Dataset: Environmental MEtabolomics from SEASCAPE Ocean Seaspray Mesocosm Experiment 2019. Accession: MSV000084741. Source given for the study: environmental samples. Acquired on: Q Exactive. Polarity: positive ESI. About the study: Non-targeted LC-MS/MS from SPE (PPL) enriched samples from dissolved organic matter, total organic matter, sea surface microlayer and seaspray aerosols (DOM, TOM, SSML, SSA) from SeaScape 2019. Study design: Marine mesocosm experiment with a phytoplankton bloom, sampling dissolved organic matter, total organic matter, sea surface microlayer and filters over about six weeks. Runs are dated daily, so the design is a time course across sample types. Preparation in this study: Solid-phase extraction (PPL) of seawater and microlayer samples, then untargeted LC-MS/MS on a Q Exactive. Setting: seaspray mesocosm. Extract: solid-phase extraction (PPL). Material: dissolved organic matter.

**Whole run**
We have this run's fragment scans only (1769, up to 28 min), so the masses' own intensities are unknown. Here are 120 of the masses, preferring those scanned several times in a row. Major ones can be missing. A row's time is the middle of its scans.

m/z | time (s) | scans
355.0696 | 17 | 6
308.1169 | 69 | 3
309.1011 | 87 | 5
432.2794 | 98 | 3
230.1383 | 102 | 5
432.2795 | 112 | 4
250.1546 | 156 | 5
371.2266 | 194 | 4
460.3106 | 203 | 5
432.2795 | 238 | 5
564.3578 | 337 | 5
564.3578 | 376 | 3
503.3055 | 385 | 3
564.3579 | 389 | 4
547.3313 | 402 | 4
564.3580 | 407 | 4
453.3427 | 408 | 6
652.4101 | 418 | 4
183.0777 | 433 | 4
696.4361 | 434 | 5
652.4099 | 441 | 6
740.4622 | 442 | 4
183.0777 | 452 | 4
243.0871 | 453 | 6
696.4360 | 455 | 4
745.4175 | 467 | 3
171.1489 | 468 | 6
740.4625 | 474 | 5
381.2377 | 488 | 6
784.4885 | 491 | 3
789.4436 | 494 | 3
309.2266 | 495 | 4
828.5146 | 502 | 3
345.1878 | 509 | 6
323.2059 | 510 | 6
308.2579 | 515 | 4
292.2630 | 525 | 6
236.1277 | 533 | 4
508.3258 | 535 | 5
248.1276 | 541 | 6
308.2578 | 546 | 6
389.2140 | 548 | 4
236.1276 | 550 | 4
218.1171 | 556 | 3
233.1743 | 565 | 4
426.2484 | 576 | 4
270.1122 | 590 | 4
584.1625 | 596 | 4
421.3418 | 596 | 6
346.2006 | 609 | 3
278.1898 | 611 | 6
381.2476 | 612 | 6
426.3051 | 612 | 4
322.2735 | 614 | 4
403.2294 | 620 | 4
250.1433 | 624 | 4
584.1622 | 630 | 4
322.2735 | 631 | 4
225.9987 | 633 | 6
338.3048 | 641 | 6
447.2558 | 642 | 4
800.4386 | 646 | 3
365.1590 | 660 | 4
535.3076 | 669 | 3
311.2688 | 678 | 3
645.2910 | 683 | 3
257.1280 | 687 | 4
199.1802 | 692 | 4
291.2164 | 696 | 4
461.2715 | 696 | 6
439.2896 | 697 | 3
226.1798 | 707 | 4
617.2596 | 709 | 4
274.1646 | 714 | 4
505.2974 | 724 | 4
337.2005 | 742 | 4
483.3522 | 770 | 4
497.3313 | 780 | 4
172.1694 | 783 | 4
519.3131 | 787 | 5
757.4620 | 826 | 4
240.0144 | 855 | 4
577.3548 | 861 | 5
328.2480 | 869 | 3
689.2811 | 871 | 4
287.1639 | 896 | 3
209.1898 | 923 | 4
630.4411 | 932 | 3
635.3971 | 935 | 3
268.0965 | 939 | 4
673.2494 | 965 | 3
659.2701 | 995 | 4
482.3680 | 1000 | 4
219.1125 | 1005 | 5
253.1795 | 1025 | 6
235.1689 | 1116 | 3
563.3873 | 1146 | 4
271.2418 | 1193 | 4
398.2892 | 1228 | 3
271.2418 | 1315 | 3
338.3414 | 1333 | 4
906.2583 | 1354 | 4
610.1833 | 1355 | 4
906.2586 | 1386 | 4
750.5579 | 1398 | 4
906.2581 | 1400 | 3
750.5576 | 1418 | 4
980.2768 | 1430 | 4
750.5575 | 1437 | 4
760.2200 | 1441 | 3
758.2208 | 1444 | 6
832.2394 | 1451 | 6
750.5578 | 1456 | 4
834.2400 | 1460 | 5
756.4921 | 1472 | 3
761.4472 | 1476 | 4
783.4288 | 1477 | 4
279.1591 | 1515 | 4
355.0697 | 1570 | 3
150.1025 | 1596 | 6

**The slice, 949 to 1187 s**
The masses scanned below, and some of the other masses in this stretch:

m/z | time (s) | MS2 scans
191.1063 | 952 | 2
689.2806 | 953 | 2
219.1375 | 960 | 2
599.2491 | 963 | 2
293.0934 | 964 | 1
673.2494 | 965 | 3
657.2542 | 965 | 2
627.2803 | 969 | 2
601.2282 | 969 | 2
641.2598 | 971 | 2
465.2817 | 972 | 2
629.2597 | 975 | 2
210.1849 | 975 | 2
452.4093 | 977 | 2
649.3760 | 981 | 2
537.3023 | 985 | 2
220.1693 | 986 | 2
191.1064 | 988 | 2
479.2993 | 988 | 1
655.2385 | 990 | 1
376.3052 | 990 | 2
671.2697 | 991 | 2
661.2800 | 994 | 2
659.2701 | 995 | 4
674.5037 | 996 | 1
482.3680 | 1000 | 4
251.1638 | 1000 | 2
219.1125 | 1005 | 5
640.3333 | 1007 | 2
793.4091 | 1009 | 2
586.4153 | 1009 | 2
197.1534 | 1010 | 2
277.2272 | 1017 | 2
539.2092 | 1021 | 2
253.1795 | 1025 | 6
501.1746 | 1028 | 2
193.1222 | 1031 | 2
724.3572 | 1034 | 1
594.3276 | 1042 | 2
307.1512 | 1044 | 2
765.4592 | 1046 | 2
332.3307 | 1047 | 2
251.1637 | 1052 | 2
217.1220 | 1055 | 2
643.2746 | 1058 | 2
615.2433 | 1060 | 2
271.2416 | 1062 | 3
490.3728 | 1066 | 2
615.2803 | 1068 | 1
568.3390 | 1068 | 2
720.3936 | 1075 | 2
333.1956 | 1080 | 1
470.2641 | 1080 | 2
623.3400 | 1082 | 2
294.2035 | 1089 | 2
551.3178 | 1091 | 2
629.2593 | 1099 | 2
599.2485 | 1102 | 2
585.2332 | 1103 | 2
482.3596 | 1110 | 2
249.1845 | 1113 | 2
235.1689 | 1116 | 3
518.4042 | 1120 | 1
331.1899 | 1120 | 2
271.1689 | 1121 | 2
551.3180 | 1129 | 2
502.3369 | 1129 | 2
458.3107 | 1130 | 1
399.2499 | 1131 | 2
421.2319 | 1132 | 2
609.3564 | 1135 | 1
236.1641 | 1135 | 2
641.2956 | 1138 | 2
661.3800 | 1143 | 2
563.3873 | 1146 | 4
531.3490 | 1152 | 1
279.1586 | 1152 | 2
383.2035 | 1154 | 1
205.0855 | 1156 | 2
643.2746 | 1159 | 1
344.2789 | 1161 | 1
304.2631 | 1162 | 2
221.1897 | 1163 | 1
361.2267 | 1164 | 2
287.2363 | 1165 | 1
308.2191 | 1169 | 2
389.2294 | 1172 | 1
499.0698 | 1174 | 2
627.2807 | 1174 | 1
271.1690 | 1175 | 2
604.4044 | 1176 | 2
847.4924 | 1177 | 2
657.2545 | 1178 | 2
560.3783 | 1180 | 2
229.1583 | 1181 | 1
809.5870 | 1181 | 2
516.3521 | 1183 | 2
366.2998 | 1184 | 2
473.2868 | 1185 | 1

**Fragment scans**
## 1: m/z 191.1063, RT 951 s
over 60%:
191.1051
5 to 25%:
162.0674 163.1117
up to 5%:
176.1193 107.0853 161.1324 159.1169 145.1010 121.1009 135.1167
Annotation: Ion formula C12H15O2+; adduct and structure open.
Peak assignments: 107.0853 C8H11+ loss of C4H4O2; 121.1009 C9H13+ loss of C3H2O2; 135.1167 C10H15+ loss of C2O2; 145.1010 C11H13+ loss of CH2O2; 162.0674 C10H10O2+•; 163.1117 C11H15O+ loss of CO; 191.1051 C12H15O2+ (precursor)

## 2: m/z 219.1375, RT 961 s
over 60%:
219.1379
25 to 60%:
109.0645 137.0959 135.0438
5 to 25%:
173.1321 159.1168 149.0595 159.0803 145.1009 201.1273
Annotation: Ion formula C14H19O2+; adduct and structure open.
Peak assignments: 109.0645 C7H9O+; 135.0438 C8H7O2+ loss of C6H12; 137.0959 C9H13O+ loss of C5H6O; 145.1009 C11H13+ loss of C3H6O2; 149.0595 C9H9O2+ loss of C5H10; 159.0803 C11H11O+ loss of C3H8O; 159.1168 C12H15+ loss of C2H4O2; 173.1321 C13H17+ loss of CH2O2; 201.1273 C14H17O+ loss of H2O; 219.1379 C14H19O2+ (precursor)

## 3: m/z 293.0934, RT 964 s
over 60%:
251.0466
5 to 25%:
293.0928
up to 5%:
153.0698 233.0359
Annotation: Ion C15H18O4P+, likely [M+H]+ of C15H17O4P; structure open.
Chance of each structure for C15H17O4P [M+H]+: 0.17 Isopropyl diphenyl phosphate, CC(C)OP(=O)(Oc1ccccc1)Oc1ccccc1; 0.83 something else
Peak assignments: 251.0466 C12H12O4P+ loss of C3H6; 293.0928 C15H18O4P+ (precursor)

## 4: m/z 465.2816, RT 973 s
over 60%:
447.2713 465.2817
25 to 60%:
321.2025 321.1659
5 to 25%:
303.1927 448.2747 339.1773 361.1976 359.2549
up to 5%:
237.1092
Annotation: Ion C24H42NaO7+, likely [M+Na]+ of C24H42O7; structure open.
Peak assignments: 237.1092 C11H18NaO4+; 303.1927 C17H28NaO3+; 321.1659 C16H26NaO5+; 321.2025 C17H30NaO4+; 339.1773 C16H28NaO6+; 359.2549 C21H36NaO3+; 361.1976 C19H30NaO5+; 447.2713 C24H40NaO6+ loss of H2O; 465.2817 C24H42NaO7+ (precursor)

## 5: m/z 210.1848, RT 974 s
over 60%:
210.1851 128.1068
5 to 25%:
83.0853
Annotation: Ion C13H24NO+, likely [M+H]+ of C13H23NO; structure open.
Peak assignments: 83.0853 C6H11+; 128.1068 C7H14NO+ loss of C6H10; 210.1851 C13H24NO+ (precursor)

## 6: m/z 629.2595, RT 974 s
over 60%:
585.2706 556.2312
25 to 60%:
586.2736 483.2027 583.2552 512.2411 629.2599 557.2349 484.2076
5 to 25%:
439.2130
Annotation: Ion C34H37N4O8+, likely [M+H]+ of C34H36N4O8; structure open.
Peak assignments: 484.2076 C25H30N3O7+; 512.2411 C32H34NO5+; 556.2312 C33H34NO7+ loss of CH3N3O; 583.2552 C33H35N4O6+ loss of CH2O2; 585.2706 C33H37N4O6+ loss of CO2; 629.2599 C34H37N4O8+ (precursor)

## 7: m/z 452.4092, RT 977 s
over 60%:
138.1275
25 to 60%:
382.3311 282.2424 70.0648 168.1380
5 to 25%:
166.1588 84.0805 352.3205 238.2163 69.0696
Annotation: Ion formula C28H54NO3+; adduct and structure open.
Peak assignments: 69.0696 C5H9+; 70.0648 C4H8N+; 84.0805 C5H10N+; 138.1275 C9H16N+; 166.1588 C11H20N+; 168.1380 C10H18NO+; 238.2163 C15H28NO+; 282.2424 C17H32NO2+; 352.3205 C22H42NO2+; 382.3311 C23H44NO3+ loss of C5H10

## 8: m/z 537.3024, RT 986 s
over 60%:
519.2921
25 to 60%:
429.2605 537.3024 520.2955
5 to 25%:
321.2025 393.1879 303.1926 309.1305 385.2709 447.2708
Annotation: Ion C27H46NaO9+, likely [M+Na]+ of C27H46O9; structure open.
Peak assignments: 303.1926 C17H28NaO3+; 309.1305 C14H22NaO6+; 321.2025 C17H30NaO4+; 385.2709 C23H38NaO3+; 393.1879 C19H30NaO7+; 429.2605 C24H38NaO5+; 447.2708 C24H40NaO6+ loss of C3H6O3; 519.2921 C27H44NaO8+ loss of H2O; 537.3024 C27H46NaO9+ (precursor)

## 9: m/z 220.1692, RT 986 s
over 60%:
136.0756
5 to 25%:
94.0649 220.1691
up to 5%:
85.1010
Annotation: Ion C14H22NO+, likely [M+H]+ of C14H21NO; structure open.
Peak assignments: 94.0649 C6H8N+; 136.0756 C8H10NO+ loss of C6H12; 220.1691 C14H22NO+ (precursor)

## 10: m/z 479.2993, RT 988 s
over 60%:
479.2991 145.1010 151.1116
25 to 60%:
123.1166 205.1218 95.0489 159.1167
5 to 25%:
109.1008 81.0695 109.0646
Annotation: Ion formula C27H43O7+; adduct and structure open.
Peak assignments: 81.0695 C6H9+; 95.0489 C6H7O+; 109.0646 C7H9O+; 109.1008 C8H13+; 123.1166 C9H15+; 145.1010 C11H13+; 151.1116 C10H15O+; 159.1167 C12H15+; 205.1218 C13H17O2+; 479.2991 C27H43O7+ (precursor)

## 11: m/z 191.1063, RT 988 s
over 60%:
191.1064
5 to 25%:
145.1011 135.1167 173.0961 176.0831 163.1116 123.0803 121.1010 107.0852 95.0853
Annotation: Ion C12H15O2+, likely [M+H]+ of C12H14O2; structure open.
Peak assignments: 95.0853 C7H11+ loss of C5H4O2; 107.0852 C8H11+ loss of C4H4O2; 121.1010 C9H13+ loss of C3H2O2; 123.0803 C8H11O+ loss of C4H4O; 135.1167 C10H15+ loss of C2O2; 145.1011 C11H13+ loss of CH2O2; 163.1116 C11H15O+ loss of CO; 173.0961 C12H13O+ loss of H2O; 176.0831 C11H12O2+•; 191.1064 C12H15O2+ (precursor)

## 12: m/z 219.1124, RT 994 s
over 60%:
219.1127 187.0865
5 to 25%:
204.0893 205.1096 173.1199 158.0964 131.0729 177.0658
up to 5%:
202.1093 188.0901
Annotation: Ion C12H15N2O2+, likely [M+H]+ of C12H14N2O2; structure open.
Chance of each structure for C12H14N2O2 [M+H]+: 0.31 2,2,4-trimethyl-6-nitro-1H-quinoline, CC1=CC(C)(C)Nc2ccc([N+](=O)[O-])cc21; 0.21 2,2,4-trimethyl-7-nitro-1H-quinoline, CC1=CC(C)(C)Nc2cc([N+](=O)[O-])ccc21; 0.06 1,3,3-trimethyl-2-methylidene-5-nitroindole, C=C1N(C)c2ccc([N+](=O)[O-])cc2C1(C)C; 0.42 something else
Peak assignments: 131.0729 C9H9N+•; 158.0964 C11H12N+ loss of CH3NO2; 177.0658 C9H9N2O2+ loss of C3H6; 187.0865 C11H11N2O+ loss of CH4O; 204.0893 C11H12N2O2+•; 219.1127 C12H15N2O2+ (precursor)

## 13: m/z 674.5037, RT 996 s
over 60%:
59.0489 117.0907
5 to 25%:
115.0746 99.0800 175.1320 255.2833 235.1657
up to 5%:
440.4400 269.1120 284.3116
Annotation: [M+NH4]+ of C33H68O12: PPG (11), CC(O)COC(C)COC(C)COC(C)COC(C)COC(C)COC(C)COC(C)COC(C)COC(C)COC(C)CO. Likely class: Organooxygen compounds.
Chance of each structure for C33H68O12 [M+NH4]+: 0.91 PPG (11), CC(O)COC(C)COC(C)COC(C)COC(C)COC(C)COC(C)COC(C)COC(C)COC(C)COC(C)CO; 0.09 something else
Peak assignments: 59.0489 C3H7O+; 99.0800 C6H11O+; 115.0746 C6H11O2+; 117.0907 C6H13O2+; 175.1320 C9H19O3+

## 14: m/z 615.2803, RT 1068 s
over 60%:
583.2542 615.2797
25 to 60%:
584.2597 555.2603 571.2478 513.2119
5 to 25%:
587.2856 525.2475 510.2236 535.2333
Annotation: Ion C34H39N4O7+, likely [M+H]+ of C34H38N4O7; structure open.
Peak assignments: 510.2236 C27H32N3O7+; 513.2119 C29H29N4O5+; 525.2475 C31H33N4O4+ loss of C3H6O3; 535.2333 C32H31N4O4+; 583.2542 C33H35N4O6+ loss of CH4O; 587.2856 C33H39N4O6+ loss of CO; 615.2797 C34H39N4O7+ (precursor)

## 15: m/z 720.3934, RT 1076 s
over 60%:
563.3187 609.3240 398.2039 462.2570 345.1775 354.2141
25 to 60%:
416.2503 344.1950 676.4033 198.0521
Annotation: Ion C37H55N5NaO8+, likely [M+Na]+ of C37H55N5O8; structure open.
Peak assignments: 198.0521 C10H9NNaO2+; 345.1775 C17H26N2NaO4+; 354.2141 C19H29N3NaO2+; 398.2039 C20H29N3NaO4+; 462.2570 C22H37N3NaO6+; 563.3187 C30H44N4NaO5+; 609.3240 C31H46N4NaO7+; 676.4033 C36H55N5NaO6+ loss of CO2

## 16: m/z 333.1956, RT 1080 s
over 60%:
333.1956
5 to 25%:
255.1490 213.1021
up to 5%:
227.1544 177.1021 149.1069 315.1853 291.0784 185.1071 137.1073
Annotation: Ion C22H25N2O+, likely [M+H]+ of C22H24N2O; structure open.
Chance of each structure for C22H24N2O [M+H]+: 0.11 CCCCc1nc(Cc2ccccc2)c(=O)[nH]c1Cc1ccccc1 (in silico); 0.89 something else
Peak assignments: 149.1069 C9H13N2+; 177.1021 C10H13N2O+; 185.1071 C12H13N2+; 213.1021 C13H13N2O+; 227.1544 C15H19N2+; 255.1490 C16H19N2O+ loss of C6H6; 315.1853 C22H23N2+ loss of H2O; 333.1956 C22H25N2O+ (precursor)

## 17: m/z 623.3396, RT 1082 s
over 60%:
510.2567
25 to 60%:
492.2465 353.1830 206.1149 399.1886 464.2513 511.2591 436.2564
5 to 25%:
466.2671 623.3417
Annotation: Ion C32H48N4NaO7+, likely [M+Na]+ of C32H48N4O7; structure open.
Peak assignments: 206.1149 C10H17NNaO2+; 353.1830 C19H26N2NaO3+; 399.1886 C20H28N2NaO5+; 436.2564 C24H35N3NaO3+; 464.2513 C25H35N3NaO4+; 466.2671 C25H37N3NaO4+; 492.2465 C26H35N3NaO5+; 510.2567 C26H37N3NaO6+; 623.3417 C32H48N4NaO7+ (precursor)

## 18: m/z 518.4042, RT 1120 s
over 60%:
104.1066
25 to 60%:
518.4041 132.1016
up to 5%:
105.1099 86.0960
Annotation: Ion formula C28H56NO7+; adduct and structure open.
Peak assignments: 104.1066 C5H14NO+; 132.1016 C6H14NO2+; 518.4041 C28H56NO7+ (precursor)

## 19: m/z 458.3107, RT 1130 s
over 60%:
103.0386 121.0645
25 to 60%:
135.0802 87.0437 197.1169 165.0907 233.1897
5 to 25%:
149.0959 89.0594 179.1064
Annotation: Ion formula C24H44NO7+; adduct and structure open.
Peak assignments: 87.0437 C4H7O2+; 103.0386 C4H7O3+; 121.0645 C8H9O+; 135.0802 C9H11O+; 149.0959 C10H13O+; 165.0907 C10H13O2+; 179.1064 C11H15O2+; 197.1169 C11H17O3+; 233.1897 C16H25O+

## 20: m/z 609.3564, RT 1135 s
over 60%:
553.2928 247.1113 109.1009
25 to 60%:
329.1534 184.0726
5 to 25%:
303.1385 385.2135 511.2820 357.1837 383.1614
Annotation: Mass differences fit C4H8 to 553.2928. By mass alone: 109.1009 C8H13+.

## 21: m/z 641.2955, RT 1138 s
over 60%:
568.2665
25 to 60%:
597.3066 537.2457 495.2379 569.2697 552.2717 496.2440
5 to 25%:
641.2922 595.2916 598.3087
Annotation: Ion C36H41N4O7+, likely [M+H]+ of C36H40N4O7; structure open.
Chance of each structure for C36H40N4O7 [M+H]+: 0.04 CCC1c2cc3[nH]c4c(c3C)C(=O)C(O)(C(=O)OC)c4c3nc(cc4[nH]c(cc(n2)C1C)c(C(C)=O)c4C)C(C)C3CCC(=O)OC; 0.03 CCC1=C(C)C2=CC3=NC(=C(C)C3=CO)C=C3NC(=C(CC(=O)OC)C4=NC(=CC1=N2)C(C)=C4C(=O)OC)C(CCC(=O)OC)C3C; 0.03 CCC1=C(C)C2=NC1=CC1=NC(=C(CC(=O)OC)C3=NC(=CC4=NC(=C2)C(C(C)O)=C4C)C(C)C3CCC(=O)OC)C(C(=O)O)=C1C (in silico); 0.90 something else
Peak assignments: 495.2379 C30H31N4O3+; 496.2440 C27H34N3O6+; 537.2457 C29H35N3O7+•; 595.2916 C35H39N4O5+ loss of CH2O2; 597.3066 C35H41N4O5+ loss of CO2; 641.2922 C36H41N4O7+ (precursor)

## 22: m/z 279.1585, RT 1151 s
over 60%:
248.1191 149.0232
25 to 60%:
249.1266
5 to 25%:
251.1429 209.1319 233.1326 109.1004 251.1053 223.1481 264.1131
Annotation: Ion formula C16H23O4+; adduct and structure open. A better scan would help confirm this.

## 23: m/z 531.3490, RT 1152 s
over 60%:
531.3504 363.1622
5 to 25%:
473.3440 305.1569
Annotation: Ion C26H52NaO9+, likely [M+Na]+ of C26H52O9; structure open.
Peak assignments: 305.1569 C12H26NaO7+; 363.1622 C14H28NaO9+; 473.3440 C24H50NaO7+ loss of C2H2O2; 531.3504 C26H52NaO9+ (precursor)

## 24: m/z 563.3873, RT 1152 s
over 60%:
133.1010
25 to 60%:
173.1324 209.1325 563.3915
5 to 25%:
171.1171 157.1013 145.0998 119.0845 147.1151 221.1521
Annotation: Ion C40H51O2+, likely [M+H]+ of C40H50O2; structure open. Likely class: Prenol lipids.
Peak assignments: 119.0845 C9H11+; 133.1010 C10H13+; 145.0998 C11H13+; 157.1013 C12H13+; 171.1171 C13H15+; 173.1324 C13H17+; 209.1325 C16H17+; 221.1521 C14H21O2+; 563.3915 C40H51O2+ (precursor)

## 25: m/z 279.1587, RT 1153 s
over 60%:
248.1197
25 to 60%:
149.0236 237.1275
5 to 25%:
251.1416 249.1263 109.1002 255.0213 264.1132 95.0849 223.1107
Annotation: Ion formula C16H23O4+; adduct and structure open.

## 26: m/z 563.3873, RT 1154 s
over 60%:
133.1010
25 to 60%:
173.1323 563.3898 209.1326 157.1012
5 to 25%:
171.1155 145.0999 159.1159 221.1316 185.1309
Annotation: Ion C40H51O2+, likely [M+H]+ of C40H50O2; structure open. Likely class: Prenol lipids.
Peak assignments: 133.1010 C10H13+; 145.0999 C11H13+; 157.1012 C12H13+; 159.1159 C12H15+; 171.1155 C13H15+; 173.1323 C13H17+; 209.1326 C16H17+; 221.1316 C17H17+; 563.3898 C40H51O2+ (precursor)

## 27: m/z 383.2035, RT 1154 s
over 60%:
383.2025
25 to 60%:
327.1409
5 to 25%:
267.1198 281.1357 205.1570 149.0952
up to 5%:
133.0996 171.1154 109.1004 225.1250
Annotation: Tentatively Tributyl citrate, CCCCOC(=O)CC(O)(CC(=O)OCCCC)C(=O)OCCCC (C18H32O7, [M+Na]+). Likely class: Carboxylic acids and derivatives.
Chance of each structure for C18H32O7 [M+Na]+: 0.58 Tributyl citrate, CCCCOC(=O)CC(O)(CC(=O)OCCCC)C(=O)OCCCC; 0.04 tris(2-methylpropyl) 2-hydroxypropane-1,2,3-tricarboxylate, CC(C)COC(=O)CC(O)(CC(=O)OCC(C)C)C(=O)OCC(C)C; 0.38 something else
Peak assignments: 109.1004 C8H13+; 149.0952 C10H13O+; 171.1154 C13H15+; 267.1198 C12H20NaO5+; 281.1357 C13H22NaO5+; 327.1409 C14H24NaO7+ loss of C4H8; 383.2025 C18H32NaO7+ (precursor)

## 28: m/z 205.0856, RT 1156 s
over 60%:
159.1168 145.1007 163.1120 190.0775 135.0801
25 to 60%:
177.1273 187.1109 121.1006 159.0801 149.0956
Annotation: Ion formula C12H13O3+; adduct and structure open.
Peak assignments: 121.1006 C9H13+ loss of C3O3; 135.0801 C9H11O+ loss of C3H2O2; 149.0956 C10H13O+ loss of C2O2; 159.0801 C11H11O+ loss of CH2O2

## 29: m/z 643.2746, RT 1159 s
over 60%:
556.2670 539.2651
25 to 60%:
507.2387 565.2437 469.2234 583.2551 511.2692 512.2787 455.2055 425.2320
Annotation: Ion C35H39N4O8+, likely [M+H]+ of C35H38N4O8; structure open. Likely class: Tetrapyrroles and derivatives.
Peak assignments: 507.2387 C31H31N4O3+; 512.2787 C33H38NO4+; 556.2670 C34H38NO6+ loss of CHN3O2; 565.2437 C33H33N4O5+ loss of C2H6O3

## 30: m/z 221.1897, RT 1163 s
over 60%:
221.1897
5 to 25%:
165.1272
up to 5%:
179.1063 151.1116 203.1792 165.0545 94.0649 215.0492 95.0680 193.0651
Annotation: Ion C15H25O+, likely [M+H]+ of C15H24O; structure open.
Peak assignments: 151.1116 C10H15O+ loss of C5H10; 165.1272 C11H17O+ loss of C4H8; 203.1792 C15H23+ loss of H2O; 221.1897 C15H25O+ (precursor)

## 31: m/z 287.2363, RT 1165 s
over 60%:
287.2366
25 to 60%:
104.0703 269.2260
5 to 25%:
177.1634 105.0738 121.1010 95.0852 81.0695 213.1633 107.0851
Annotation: Ion formula C20H31O+; adduct and structure open.
Peak assignments: 81.0695 C6H9+; 95.0852 C7H11+; 107.0851 C8H11+; 121.1010 C9H13+; 177.1634 C13H21+; 213.1633 C16H21+ loss of C4H10O; 269.2260 C20H29+ loss of H2O; 287.2366 C20H31O+ (precursor)

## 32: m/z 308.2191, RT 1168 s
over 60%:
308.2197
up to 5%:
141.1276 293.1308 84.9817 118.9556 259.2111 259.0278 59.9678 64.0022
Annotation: Best ion formula, uncertain: C16H31NNaO3+. This ion alone may not settle the call.

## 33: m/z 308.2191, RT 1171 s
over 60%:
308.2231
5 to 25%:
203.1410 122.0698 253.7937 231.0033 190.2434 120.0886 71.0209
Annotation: Ion formula C16H31NNaO3+; adduct and structure open. This ion alone may not settle the call.

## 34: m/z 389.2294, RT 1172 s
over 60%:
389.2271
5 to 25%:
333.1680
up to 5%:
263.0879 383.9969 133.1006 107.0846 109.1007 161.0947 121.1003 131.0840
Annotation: Best ion formula, uncertain: C21H34NaO5+.

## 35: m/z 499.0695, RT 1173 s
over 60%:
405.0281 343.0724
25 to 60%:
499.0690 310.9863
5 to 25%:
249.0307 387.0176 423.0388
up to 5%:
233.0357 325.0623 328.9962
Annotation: Tentative formulas, best first: C14H20N4O14P+, score 0.21.

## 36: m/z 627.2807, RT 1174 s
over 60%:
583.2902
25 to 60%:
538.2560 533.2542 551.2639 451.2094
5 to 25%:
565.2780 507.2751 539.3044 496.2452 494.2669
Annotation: Ion C35H39N4O7+, likely [M+H]+ of C35H38N4O7; structure open.
Peak assignments: 451.2094 C27H31O6+; 494.2669 C33H36NO3+; 507.2751 C32H35N4O2+; 533.2542 C33H33N4O3+ loss of C2H6O4; 551.2639 C33H35N4O4+ loss of C2H4O3; 565.2780 C34H37N4O4+ loss of CH2O3; 583.2902 C34H39N4O5+ loss of CO2

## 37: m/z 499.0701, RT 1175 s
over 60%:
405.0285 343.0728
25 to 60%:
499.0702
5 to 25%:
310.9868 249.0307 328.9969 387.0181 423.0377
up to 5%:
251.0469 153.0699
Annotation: Tentative formulas, best first: C14H20N4O14P+, score 0.27.

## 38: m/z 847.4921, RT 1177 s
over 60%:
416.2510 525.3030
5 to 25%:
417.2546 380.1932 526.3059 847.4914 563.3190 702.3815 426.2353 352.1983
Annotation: Ion C44H68N6NaO9+, likely [M+Na]+ of C44H68N6O9; structure open.
Peak assignments: 352.1983 C19H27N3NaO2+; 380.1932 C20H27N3NaO3+; 416.2510 C21H35N3NaO4+; 426.2353 C22H33N3NaO4+; 702.3815 C37H53N5NaO7+; 847.4914 C44H68N6NaO9+ (precursor)

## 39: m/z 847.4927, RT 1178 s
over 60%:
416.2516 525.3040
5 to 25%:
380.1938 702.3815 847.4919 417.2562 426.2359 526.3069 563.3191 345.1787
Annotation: Ion C44H68N6NaO9+, likely [M+Na]+ of C44H68N6O9; structure open.
Peak assignments: 345.1787 C18H22N6Na+; 380.1938 C20H27N3NaO3+; 416.2516 C21H35N3NaO4+; 426.2359 C22H33N3NaO4+; 702.3815 C37H53N5NaO7+; 847.4919 C44H68N6NaO9+ (precursor)

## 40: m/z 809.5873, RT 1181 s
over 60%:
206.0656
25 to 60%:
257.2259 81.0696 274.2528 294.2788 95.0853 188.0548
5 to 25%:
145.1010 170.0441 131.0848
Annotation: By mass alone: 170.0441 C7H8NO4+, 145.1010 C11H13+, 131.0848 C10H11+, 95.0853 C7H11+, 81.0696 C6H9+.

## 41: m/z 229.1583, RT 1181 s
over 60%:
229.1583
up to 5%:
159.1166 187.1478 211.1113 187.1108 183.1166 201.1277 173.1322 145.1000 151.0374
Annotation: Ion formula C16H21O+; adduct and structure open.
Peak assignments: 145.1000 C11H13+ loss of C5H8O; 159.1166 C12H15+ loss of C4H6O; 173.1322 C13H17+ loss of C3H4O; 183.1166 C14H15+ loss of C2H6O; 187.1108 C13H15O+ loss of C3H6; 187.1478 C14H19+ loss of C2H2O; 201.1277 C14H17O+ loss of C2H4; 229.1583 C16H21O+ (precursor)

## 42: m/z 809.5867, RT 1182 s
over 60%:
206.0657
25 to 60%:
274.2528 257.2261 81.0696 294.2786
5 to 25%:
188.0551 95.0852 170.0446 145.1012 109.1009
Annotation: By mass alone: 170.0446 C7H8NO4+, 145.1012 C11H13+, 109.1009 C8H13+, 95.0852 C7H11+, 81.0696 C6H9+.

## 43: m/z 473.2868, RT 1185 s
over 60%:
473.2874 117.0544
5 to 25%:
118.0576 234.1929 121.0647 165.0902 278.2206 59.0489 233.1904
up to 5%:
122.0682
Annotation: Ion C26H42NaO6+, likely [M+Na]+ of C26H42O6; structure open. A better scan would help confirm this.
Chance of each structure for C26H42O6 [M+Na]+: 0.10 CCCC1(C)CC2OC(=O)C=CC(C)CC3(O)OC(CC3(C)O)C(C)C=C(C)CCC2O1; 0.05 CCCC1(C)CC2OC(=O)C=CC(C)CC(=O)C(C)(O)CC(O)C(C)C=C(C)CCC2O1; 0.85 something else
Peak assignments: 59.0489 C3H7O+; 117.0544 C5H9O3+; 121.0647 C8H9O+; 165.0902 C10H13O2+; 473.2874 C26H42NaO6+ (precursor)

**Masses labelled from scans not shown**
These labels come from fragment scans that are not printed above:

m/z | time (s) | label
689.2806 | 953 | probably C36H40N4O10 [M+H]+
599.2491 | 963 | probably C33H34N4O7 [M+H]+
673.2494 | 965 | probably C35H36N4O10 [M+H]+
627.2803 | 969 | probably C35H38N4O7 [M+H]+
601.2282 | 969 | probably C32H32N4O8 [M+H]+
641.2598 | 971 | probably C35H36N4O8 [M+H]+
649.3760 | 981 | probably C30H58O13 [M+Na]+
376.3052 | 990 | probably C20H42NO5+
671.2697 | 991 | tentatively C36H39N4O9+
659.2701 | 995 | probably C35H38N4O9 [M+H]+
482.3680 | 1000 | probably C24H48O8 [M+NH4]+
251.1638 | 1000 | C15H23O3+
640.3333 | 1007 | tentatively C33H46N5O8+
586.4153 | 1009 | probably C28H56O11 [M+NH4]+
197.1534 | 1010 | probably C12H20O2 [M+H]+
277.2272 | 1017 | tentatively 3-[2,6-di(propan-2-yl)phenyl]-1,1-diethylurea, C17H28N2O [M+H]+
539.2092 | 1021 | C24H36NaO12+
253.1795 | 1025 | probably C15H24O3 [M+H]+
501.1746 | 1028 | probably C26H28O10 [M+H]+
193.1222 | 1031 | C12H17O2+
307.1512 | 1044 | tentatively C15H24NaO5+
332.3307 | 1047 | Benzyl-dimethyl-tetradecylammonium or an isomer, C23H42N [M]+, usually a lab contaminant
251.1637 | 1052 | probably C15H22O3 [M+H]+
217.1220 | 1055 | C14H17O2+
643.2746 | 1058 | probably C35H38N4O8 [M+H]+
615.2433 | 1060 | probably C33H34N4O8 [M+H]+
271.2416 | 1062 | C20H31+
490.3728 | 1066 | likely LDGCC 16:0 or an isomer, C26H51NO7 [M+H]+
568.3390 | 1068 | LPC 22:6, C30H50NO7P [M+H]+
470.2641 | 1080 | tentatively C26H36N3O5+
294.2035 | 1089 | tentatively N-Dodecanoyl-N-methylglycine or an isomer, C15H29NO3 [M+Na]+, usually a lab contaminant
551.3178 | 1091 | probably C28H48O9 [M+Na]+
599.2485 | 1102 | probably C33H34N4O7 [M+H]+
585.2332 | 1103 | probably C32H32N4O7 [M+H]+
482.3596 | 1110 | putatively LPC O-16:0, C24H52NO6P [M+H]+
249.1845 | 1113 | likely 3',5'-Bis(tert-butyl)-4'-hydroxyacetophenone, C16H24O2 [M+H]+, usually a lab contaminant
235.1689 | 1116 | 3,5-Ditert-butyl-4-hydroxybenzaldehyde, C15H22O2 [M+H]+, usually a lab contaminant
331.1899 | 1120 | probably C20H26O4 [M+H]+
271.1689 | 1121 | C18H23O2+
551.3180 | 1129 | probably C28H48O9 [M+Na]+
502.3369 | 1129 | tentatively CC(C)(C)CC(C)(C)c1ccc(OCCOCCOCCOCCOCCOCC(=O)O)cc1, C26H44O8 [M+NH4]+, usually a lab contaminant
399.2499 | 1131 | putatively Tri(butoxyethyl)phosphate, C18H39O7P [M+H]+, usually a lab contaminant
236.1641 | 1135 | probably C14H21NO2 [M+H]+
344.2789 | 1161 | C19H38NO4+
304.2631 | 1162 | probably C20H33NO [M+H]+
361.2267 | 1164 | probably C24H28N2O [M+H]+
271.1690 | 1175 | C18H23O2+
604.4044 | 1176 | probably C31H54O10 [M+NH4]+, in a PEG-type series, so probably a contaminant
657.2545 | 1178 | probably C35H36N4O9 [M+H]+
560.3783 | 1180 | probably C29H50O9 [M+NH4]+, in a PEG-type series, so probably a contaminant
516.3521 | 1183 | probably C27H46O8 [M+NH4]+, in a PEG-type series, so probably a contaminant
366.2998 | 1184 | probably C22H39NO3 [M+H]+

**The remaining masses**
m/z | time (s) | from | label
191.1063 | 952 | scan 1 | C12H15O2+
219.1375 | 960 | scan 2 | C14H19O2+
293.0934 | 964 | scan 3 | probably C15H17O4P [M+H]+
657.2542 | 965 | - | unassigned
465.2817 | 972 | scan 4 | probably C24H42O7 [M+Na]+
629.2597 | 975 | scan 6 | probably C34H36N4O8 [M+H]+
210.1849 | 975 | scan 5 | probably C13H23NO [M+H]+
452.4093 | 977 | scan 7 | C28H54NO3+
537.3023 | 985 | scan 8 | probably C27H46O9 [M+Na]+
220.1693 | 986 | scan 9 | probably C14H21NO [M+H]+
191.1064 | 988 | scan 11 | probably C12H14O2 [M+H]+
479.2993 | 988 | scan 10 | C27H43O7+
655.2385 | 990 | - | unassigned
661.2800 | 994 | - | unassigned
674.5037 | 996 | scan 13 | PPG (11), C33H68O12 [M+NH4]+, usually a lab contaminant
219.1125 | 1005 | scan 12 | probably C12H14N2O2 [M+H]+
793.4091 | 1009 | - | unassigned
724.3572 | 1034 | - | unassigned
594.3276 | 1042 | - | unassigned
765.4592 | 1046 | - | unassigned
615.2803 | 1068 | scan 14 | probably C34H38N4O7 [M+H]+
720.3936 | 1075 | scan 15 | probably C37H55N5O8 [M+Na]+
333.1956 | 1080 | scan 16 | probably C22H24N2O [M+H]+
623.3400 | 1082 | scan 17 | probably C32H48N4O7 [M+Na]+
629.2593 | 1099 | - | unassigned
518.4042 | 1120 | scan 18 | C28H56NO7+
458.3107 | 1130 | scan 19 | C24H44NO7+
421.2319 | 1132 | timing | probably [M+Na]+ of the molecule that gives 399.2499 (putatively Tri(butoxyethyl)phosphate), usually a lab contaminant
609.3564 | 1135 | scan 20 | unassigned
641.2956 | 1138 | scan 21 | probably C36H40N4O7 [M+H]+
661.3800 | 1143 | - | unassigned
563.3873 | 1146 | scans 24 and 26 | probably C40H50O2 [M+H]+
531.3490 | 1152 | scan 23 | probably C26H52O9 [M+Na]+
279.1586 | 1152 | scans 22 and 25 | probably C16H23O4+
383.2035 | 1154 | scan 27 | tentatively Tributyl citrate, C18H32O7 [M+Na]+, usually a lab contaminant
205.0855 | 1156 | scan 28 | C12H13O3+
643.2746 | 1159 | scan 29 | probably C35H38N4O8 [M+H]+
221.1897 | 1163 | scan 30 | probably C15H24O [M+H]+
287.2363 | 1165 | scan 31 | C20H31O+
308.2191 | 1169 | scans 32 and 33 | tentatively C16H31NNaO3+
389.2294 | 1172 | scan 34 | tentatively C21H34NaO5+
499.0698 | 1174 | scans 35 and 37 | unassigned
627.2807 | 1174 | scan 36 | probably C35H38N4O7 [M+H]+
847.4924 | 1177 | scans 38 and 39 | probably C44H68N6O9 [M+Na]+
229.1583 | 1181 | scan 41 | C16H21O+
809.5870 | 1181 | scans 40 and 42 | unassigned
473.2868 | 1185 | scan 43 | probably C26H42O6 [M+Na]+

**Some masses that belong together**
- At 1131 s, 2 masses probably come from one molecule, putatively Tri(butoxyethyl)phosphate (C18H39O7P), usually a lab contaminant: 399.2499 [M+H]+ and 421.2319 [M+Na]+.